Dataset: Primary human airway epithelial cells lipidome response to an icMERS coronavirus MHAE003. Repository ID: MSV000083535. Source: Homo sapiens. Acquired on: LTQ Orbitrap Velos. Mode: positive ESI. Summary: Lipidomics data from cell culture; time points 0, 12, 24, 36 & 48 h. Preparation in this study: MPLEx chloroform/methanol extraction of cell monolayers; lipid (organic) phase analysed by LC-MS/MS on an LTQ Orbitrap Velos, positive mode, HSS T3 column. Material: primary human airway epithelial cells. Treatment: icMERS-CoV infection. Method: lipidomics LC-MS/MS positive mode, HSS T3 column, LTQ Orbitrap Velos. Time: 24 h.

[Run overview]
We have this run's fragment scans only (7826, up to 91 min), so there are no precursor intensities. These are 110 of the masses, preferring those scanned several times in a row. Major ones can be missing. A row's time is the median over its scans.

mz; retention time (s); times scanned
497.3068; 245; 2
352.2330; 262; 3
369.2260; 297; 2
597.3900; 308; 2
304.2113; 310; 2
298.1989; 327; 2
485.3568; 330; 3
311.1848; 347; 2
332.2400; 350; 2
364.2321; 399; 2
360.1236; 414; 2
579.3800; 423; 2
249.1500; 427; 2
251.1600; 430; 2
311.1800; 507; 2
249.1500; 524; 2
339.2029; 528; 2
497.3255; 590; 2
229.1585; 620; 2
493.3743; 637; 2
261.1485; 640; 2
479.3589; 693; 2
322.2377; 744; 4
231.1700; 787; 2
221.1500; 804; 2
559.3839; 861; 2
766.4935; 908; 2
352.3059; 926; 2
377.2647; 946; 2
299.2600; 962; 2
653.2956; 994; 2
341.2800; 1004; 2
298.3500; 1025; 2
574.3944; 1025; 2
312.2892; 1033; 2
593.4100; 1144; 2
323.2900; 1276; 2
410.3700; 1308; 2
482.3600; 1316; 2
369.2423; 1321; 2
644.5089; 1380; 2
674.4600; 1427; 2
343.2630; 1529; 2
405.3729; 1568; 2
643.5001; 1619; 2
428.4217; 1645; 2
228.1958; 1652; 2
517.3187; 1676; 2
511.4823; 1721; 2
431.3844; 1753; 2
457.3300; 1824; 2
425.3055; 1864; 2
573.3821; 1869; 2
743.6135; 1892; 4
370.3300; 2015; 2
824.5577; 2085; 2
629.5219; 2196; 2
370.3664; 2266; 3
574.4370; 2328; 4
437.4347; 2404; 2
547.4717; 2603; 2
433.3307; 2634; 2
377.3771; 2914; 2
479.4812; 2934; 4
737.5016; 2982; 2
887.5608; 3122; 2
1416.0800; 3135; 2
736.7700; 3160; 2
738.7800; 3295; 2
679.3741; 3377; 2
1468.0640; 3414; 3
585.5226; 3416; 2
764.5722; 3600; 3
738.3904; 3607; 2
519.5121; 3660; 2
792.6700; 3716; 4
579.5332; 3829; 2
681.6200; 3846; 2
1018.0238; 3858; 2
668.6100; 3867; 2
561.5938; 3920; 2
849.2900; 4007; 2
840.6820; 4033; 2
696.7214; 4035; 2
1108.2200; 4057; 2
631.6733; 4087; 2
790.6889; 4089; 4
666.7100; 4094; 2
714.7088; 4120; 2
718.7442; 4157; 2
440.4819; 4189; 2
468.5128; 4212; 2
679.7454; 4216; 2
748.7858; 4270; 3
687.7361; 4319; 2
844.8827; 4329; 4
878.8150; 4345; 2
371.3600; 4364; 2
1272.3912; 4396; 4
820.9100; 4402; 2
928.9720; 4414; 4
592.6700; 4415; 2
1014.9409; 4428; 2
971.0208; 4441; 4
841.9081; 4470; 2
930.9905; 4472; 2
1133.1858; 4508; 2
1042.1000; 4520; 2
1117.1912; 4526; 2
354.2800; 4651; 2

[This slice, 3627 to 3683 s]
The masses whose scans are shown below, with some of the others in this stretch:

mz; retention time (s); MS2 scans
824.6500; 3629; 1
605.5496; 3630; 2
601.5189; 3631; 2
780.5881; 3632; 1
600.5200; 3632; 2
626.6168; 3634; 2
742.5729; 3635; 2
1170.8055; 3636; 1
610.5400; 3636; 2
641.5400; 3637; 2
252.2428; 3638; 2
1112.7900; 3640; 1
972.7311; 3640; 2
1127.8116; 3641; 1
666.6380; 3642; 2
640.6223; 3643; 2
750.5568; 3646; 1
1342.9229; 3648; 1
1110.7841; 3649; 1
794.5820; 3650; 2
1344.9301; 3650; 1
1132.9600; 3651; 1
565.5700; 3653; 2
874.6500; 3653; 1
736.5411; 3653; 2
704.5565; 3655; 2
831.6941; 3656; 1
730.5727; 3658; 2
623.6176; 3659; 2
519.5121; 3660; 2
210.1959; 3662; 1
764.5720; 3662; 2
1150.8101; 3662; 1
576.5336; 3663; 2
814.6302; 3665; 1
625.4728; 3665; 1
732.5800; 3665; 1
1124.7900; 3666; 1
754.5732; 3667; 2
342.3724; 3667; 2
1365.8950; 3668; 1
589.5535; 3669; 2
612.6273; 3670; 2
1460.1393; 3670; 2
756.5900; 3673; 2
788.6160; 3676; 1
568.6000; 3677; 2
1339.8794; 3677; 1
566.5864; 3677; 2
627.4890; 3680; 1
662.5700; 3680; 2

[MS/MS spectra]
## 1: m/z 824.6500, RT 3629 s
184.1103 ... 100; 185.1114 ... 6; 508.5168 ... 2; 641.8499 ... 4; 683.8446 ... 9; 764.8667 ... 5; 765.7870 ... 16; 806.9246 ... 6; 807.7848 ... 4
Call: C48H91NO7P+; most likely C48H90NO7P as [M+H]+. No structure assigned. This scan alone may not settle the call. (p = 0.73).
Assigned peaks: m/z 184.1103 C6H19NO3P+

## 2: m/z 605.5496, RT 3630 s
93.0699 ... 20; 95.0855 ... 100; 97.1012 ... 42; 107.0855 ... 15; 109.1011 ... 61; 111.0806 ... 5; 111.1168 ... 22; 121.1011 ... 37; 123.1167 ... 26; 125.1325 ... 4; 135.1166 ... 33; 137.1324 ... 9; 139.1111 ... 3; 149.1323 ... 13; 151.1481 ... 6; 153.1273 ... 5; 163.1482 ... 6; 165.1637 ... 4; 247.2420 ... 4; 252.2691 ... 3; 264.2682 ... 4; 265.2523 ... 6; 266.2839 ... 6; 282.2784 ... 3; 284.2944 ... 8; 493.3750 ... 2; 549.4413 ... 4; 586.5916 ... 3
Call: Ion formula C39H73O4+; adduct and structure open. (p = 1.00).
Assigned peaks: m/z 93.0699 C7H9+ | m/z 95.0855 C7H11+ | m/z 97.1012 C7H13+ | m/z 107.0855 C8H11+ | m/z 109.1011 C8H13+ | m/z 111.0806 C7H11O+ | m/z 111.1168 C8H15+ | m/z 121.1011 C9H13+ | m/z 123.1167 C9H15+ | m/z 125.1325 C9H17+ | m/z 135.1166 C10H15+ | m/z 137.1324 C10H17+ | m/z 149.1323 C11H17+ | m/z 151.1481 C11H19+ | m/z 153.1273 C10H17O+ | m/z 163.1482 C12H19+ | m/z 247.2420 C18H31+ | m/z 265.2523 C18H33O+

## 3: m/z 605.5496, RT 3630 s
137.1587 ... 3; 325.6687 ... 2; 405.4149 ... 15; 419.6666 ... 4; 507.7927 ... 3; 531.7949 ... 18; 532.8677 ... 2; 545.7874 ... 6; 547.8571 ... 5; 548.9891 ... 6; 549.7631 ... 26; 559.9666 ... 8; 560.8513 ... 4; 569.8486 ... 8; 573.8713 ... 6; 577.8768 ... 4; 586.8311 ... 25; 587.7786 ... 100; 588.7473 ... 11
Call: Ion formula C39H73O4+; adduct and structure open. This scan alone may not settle the call.

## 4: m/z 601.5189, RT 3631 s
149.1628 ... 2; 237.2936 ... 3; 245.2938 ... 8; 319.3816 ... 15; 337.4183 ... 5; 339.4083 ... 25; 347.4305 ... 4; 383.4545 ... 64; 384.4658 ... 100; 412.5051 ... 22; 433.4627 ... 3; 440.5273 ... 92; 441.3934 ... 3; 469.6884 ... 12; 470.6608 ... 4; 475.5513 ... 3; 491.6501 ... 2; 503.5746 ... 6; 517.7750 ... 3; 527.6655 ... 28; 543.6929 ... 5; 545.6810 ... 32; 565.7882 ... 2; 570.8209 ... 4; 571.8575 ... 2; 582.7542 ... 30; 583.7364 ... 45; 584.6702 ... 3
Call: Ion formula probably C39H69O4+. This scan alone may not settle the call. Much of the strong signal is not assigned to this ion.

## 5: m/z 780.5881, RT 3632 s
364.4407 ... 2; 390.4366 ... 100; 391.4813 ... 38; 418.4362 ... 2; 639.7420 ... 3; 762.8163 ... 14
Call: Ion formula probably C45H83NO7P+. Much of the strong signal is not assigned to this ion.

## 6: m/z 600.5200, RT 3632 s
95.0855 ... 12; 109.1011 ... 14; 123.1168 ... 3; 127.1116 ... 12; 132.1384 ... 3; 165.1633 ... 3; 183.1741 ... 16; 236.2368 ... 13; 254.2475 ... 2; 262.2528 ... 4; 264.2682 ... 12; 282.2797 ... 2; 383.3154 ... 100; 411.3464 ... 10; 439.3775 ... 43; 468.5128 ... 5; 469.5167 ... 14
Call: [M+NH4]+ of TG 32:0, C35H66O6 (rule-based lipid annotation).
Assigned peaks: m/z 95.0855 C7H11+ | m/z 109.1011 C8H13+ | m/z 127.1116 C8H15O+ | m/z 183.1741 C12H23O+ | m/z 236.2368 C16H30N+ | m/z 262.2528 C18H32N+ | m/z 264.2682 C18H34N+ | m/z 383.3154 C23H43O4+ | m/z 411.3464 C25H47O4+ (loss of C10H23NO2) | m/z 439.3775 C27H51O4+ (loss of C8H19NO2) | m/z 468.5128 C31H66NO+ (loss of C4H4O5)

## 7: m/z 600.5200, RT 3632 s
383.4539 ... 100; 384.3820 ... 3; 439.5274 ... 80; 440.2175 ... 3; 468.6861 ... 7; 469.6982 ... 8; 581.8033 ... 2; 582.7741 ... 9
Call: Ion formula C35H70NO6+; adduct and structure open. This scan alone may not settle the call.

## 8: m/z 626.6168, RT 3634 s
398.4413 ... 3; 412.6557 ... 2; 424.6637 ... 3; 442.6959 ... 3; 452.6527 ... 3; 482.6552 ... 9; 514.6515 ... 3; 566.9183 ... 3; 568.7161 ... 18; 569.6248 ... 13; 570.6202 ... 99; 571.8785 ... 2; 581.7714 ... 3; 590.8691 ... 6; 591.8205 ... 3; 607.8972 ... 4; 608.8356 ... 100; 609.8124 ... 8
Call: Reads as inorganic or metal-containing ion. (p = 0.65)

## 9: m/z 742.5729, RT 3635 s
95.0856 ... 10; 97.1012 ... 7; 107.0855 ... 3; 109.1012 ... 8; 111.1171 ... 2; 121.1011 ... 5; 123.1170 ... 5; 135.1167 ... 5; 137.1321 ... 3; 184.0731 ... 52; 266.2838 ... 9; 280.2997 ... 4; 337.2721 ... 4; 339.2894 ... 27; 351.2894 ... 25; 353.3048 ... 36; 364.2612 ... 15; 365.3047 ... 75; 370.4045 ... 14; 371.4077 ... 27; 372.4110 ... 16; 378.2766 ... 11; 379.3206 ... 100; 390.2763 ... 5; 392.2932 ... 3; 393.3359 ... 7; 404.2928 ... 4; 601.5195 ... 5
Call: ether phosphatidylcholine; PC O-34:3; C42H80NO7P; [M+H]+.
Assigned peaks: m/z 95.0856 C7H11+ | m/z 97.1012 C7H13+ | m/z 109.1012 C8H13+ | m/z 121.1011 C9H13+ | m/z 123.1170 C9H15+ | m/z 135.1167 C10H15+ | m/z 184.0731 C5H15NO4P+ | m/z 266.2838 C18H36N+ | m/z 280.2997 C19H38N+ | m/z 339.2894 C21H39O3+ | m/z 351.2894 C22H39O3+ | m/z 353.3048 C22H41O3+ | m/z 364.2612 C18H39NO4P+ | m/z 365.3047 C23H41O3+ | m/z 370.4045 C24H52NO+ | m/z 378.2766 C19H41NO4P+ | m/z 379.3206 C24H43O3+ | m/z 390.2763 C20H41NO4P+ | m/z 393.3359 C25H45O3+ | m/z 601.5195 C39H69O4+

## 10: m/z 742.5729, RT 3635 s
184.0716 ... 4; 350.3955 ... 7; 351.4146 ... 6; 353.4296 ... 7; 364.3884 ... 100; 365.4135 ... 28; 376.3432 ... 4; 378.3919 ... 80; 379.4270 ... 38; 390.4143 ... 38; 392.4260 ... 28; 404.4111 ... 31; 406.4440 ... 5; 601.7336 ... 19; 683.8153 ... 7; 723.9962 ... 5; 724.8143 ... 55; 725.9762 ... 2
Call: Ion formula probably C42H81NO7P+. Much of the strong signal is not assigned to this ion.

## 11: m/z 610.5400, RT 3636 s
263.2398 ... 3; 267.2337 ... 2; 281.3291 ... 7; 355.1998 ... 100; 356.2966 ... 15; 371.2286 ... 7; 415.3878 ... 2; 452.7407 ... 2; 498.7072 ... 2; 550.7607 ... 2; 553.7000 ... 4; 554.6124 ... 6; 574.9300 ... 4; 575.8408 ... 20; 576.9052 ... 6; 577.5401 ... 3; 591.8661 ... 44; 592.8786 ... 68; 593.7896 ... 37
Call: Reads as inorganic or metal-containing ion. (p = 0.65)

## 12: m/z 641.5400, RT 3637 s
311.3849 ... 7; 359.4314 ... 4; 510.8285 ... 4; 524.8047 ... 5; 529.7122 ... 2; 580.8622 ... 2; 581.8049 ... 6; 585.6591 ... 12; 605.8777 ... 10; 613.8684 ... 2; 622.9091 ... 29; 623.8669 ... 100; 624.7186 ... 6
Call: Reads as inorganic or metal-containing ion. (p = 0.65)

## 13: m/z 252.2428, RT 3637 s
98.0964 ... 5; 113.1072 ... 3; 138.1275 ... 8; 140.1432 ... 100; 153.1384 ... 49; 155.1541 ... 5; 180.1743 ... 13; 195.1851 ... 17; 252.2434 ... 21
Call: C15H30N3+; most likely C15H29N3 as [M+H]+. No structure assigned. (p = 0.98).
Assigned peaks: m/z 98.0964 C6H12N+ (loss of C9H18N2) | m/z 138.1275 C9H16N+ (loss of C6H14N2) | m/z 140.1432 C9H18N+ (loss of C6H12N2) | m/z 153.1384 C9H17N2+ (loss of C6H13N) | m/z 155.1541 C9H19N2+ (loss of C6H11N) | m/z 180.1743 C12H22N+ (loss of C3H8N2) | m/z 195.1851 C12H23N2+ (loss of C3H7N) | m/z 252.2434 C15H30N3+ (precursor)

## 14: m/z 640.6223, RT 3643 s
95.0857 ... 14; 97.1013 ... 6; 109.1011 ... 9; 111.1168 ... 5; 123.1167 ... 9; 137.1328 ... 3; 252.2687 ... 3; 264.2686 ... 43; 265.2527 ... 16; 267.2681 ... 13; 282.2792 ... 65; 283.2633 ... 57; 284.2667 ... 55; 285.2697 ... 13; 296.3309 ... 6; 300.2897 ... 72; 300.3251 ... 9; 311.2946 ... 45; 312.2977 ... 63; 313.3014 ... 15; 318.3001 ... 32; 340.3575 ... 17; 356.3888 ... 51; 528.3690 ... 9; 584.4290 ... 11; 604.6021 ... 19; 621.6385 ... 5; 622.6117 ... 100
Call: Ion formula C40H82NO4+; adduct and structure open. (p = 0.98).
Assigned peaks: m/z 95.0857 C7H11+ | m/z 97.1013 C7H13+ | m/z 109.1011 C8H13+ | m/z 111.1168 C8H15+ | m/z 123.1167 C9H15+ | m/z 264.2686 C18H34N+ | m/z 265.2527 C18H33O+ | m/z 267.2681 C18H35O+ | m/z 282.2792 C18H36NO+ | m/z 283.2633 C18H35O2+ | m/z 296.3309 C20H42N+ | m/z 300.2897 C18H38NO2+ | m/z 300.3251 C19H42NO+ | m/z 311.2946 C20H39O2+ | m/z 318.3001 C18H40NO3+ | m/z 340.3575 C22H46NO+ | m/z 356.3888 C23H50NO+ | m/z 604.6021 C40H78NO2+ (loss of 2 H2O) | m/z 622.6117 C40H80NO3+ (loss of H2O)

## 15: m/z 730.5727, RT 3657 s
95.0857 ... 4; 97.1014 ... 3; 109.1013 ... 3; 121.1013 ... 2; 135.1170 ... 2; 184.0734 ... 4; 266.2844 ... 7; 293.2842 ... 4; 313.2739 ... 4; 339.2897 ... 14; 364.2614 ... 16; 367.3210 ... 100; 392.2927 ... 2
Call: Ion formula C41H81NO7P+; adduct and structure open. (p = 0.99). Class: Glycerophospholipids.
Assigned peaks: m/z 266.2844 C18H36N+ | m/z 313.2739 C19H37O3+ | m/z 339.2897 C21H39O3+ | m/z 367.3210 C23H43O3+

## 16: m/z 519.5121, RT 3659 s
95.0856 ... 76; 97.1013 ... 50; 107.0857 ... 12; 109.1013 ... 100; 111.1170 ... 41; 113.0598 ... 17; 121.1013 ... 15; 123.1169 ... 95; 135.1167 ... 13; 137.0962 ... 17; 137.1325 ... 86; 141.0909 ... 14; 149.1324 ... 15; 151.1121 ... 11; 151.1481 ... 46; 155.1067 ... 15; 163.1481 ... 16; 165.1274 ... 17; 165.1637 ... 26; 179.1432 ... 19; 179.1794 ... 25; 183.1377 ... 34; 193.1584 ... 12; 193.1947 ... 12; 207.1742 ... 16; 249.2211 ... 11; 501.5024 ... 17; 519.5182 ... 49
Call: C35H67O2+; most likely C35H66O2 as [M+H]+. No structure assigned. (p = 0.81).
Assigned peaks: m/z 95.0856 C7H11+ | m/z 97.1013 C7H13+ | m/z 107.0857 C8H11+ | m/z 109.1013 C8H13+ | m/z 111.1170 C8H15+ | m/z 113.0598 C6H9O2+ | m/z 121.1013 C9H13+ | m/z 123.1169 C9H15+ | m/z 135.1167 C10H15+ | m/z 137.0962 C9H13O+ | m/z 137.1325 C10H17+ | m/z 141.0909 C8H13O2+ | m/z 149.1324 C11H17+ | m/z 151.1121 C10H15O+ | m/z 151.1481 C11H19+ | m/z 155.1067 C9H15O2+ | m/z 163.1481 C12H19+ | m/z 165.1274 C11H17O+ | m/z 165.1637 C12H21+ | m/z 179.1432 C12H19O+ | m/z 179.1794 C13H23+ | m/z 183.1377 C11H19O2+ | m/z 193.1584 C13H21O+ | m/z 193.1947 C14H25+ | m/z 207.1742 C14H23O+ | m/z 249.2211 C17H29O+ | m/z 501.5024 C35H65O+ (loss of H2O) | m/z 519.5182 C35H67O2+ (precursor)
Candidates for C35H66O2 [M+H]+, with the chance of each: CCCCCCCCCCCCCCCCCCCCCCCCCCCCCCC1=CC(C)OC1=O (in silico), p=0.12 | none of these, p=0.88

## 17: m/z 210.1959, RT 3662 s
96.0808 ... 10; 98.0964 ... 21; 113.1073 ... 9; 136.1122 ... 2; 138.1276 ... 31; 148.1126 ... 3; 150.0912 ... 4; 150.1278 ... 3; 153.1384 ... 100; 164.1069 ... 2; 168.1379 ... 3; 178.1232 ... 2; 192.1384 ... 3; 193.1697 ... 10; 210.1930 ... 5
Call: C12H24N3+; most likely C12H23N3 as [M+H]+. No structure assigned. (p = 0.85).
Assigned peaks: m/z 96.0808 C6H10N+ (loss of C6H14N2) | m/z 98.0964 C6H12N+ (loss of C6H12N2) | m/z 113.1073 C6H13N2+ (loss of C6H11N) | m/z 138.1276 C9H16N+ (loss of C3H8N2) | m/z 153.1384 C9H17N2+ (loss of C3H7N) | m/z 193.1697 C12H21N2+ (loss of NH3)

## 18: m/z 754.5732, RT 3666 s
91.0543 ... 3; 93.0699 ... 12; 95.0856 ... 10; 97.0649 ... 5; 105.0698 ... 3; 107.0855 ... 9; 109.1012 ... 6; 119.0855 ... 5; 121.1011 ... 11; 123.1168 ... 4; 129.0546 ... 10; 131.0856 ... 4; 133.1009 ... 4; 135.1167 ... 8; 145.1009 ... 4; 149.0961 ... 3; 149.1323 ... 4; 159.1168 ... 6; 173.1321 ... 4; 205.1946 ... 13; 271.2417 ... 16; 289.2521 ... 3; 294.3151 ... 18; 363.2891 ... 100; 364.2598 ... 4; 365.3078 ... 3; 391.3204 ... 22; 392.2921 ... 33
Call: Ion formula C43H81NO7P+; adduct and structure open. (p = 1.00).
Assigned peaks: m/z 93.0699 C7H9+ | m/z 95.0856 C7H11+ | m/z 97.0649 C6H9O+ | m/z 107.0855 C8H11+ | m/z 109.1012 C8H13+ | m/z 119.0855 C9H11+ | m/z 121.1011 C9H13+ | m/z 123.1168 C9H15+ | m/z 129.0546 C6H9O3+ | m/z 131.0856 C10H11+ | m/z 135.1167 C10H15+ | m/z 145.1009 C11H13+ | m/z 149.1323 C11H17+ | m/z 159.1168 C12H15+ | m/z 205.1946 C15H25+ | m/z 271.2417 C20H31+ | m/z 294.3151 C20H40N+ | m/z 363.2891 C23H39O3+ | m/z 391.3204 C25H43O3+ | m/z 392.2921 C20H43NO4P+

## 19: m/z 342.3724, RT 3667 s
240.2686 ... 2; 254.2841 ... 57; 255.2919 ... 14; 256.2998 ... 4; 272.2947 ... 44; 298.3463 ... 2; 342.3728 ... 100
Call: Ion formula C22H48NO+; adduct and structure open. (p = 0.98).
Assigned peaks: m/z 254.2841 C17H36N+ (loss of C5H12O) | m/z 256.2998 C17H38N+ (loss of C5H10O) | m/z 272.2947 C17H38NO+ (loss of C5H10) | m/z 342.3728 C22H48NO+ (precursor)

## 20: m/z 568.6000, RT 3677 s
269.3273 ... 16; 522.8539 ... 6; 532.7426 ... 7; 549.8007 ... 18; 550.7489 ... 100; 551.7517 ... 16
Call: Reads as inorganic or metal-containing ion. (p = 0.65)

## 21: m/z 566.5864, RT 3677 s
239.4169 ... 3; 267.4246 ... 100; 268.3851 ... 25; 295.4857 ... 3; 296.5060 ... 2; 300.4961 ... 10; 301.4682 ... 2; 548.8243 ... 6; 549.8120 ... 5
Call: Ion formula C37H76NO2+; adduct and structure open. This scan alone may not settle the call.

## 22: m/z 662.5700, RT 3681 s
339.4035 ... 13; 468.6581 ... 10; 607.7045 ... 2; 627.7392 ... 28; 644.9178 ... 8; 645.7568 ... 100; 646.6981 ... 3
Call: Ion formula C41H76NO5+; adduct and structure open. This scan alone may not settle the call. Much of the strong signal is not assigned to this ion.

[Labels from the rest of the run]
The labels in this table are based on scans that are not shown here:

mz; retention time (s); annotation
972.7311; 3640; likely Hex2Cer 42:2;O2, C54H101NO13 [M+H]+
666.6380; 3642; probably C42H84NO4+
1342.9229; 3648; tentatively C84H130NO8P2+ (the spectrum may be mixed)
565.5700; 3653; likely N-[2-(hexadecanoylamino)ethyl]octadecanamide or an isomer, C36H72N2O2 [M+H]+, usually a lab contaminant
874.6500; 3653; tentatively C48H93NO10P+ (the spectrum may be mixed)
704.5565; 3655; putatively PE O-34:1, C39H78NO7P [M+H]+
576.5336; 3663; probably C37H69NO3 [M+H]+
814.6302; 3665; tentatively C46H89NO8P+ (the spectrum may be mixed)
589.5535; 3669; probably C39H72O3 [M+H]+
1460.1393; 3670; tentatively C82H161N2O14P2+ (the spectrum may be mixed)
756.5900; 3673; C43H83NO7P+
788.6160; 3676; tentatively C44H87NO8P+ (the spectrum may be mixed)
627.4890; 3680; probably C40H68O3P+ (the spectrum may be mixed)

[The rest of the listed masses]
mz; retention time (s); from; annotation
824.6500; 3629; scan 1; probably C48H90NO7P [M+H]+
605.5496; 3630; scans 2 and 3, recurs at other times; C39H73O4+ (perhaps background, or a peak's tail)
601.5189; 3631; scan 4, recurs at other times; tentatively C39H69O4+ (the spectrum may be mixed) (perhaps background, or a peak's tail)
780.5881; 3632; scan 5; tentatively C45H83NO7P+ (the spectrum may be mixed)
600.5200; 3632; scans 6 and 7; TG 32:0, C35H66O6 [M+NH4]+
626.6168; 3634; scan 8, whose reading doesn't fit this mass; not assigned
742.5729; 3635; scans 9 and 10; PC O-34:3, C42H80NO7P [M+H]+
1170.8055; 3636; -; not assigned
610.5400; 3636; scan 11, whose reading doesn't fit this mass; not assigned
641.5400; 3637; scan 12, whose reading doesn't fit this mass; not assigned
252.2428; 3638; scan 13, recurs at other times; probably C15H29N3 [M+H]+ (perhaps background, or a peak's tail)
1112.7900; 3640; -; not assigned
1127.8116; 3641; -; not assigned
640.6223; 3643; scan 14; C40H82NO4+
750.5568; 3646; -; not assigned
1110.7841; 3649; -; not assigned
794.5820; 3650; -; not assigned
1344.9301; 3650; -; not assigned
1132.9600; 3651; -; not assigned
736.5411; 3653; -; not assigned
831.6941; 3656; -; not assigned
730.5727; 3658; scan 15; C41H81NO7P+
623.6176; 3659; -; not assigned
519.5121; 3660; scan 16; probably C35H66O2 [M+H]+
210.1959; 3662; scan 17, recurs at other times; probably C12H23N3 [M+H]+ (perhaps background, or a peak's tail)
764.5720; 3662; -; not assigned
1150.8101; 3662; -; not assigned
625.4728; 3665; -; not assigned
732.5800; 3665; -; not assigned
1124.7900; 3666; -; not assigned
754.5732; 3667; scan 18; C43H81NO7P+
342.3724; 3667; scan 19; C22H48NO+
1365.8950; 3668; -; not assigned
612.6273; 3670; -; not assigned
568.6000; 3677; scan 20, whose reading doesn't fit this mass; not assigned
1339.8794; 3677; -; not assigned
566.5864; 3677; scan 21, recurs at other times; probably C37H76NO2+ (perhaps background, or a peak's tail)
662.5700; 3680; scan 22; probably C41H76NO5+ (the spectrum may be mixed)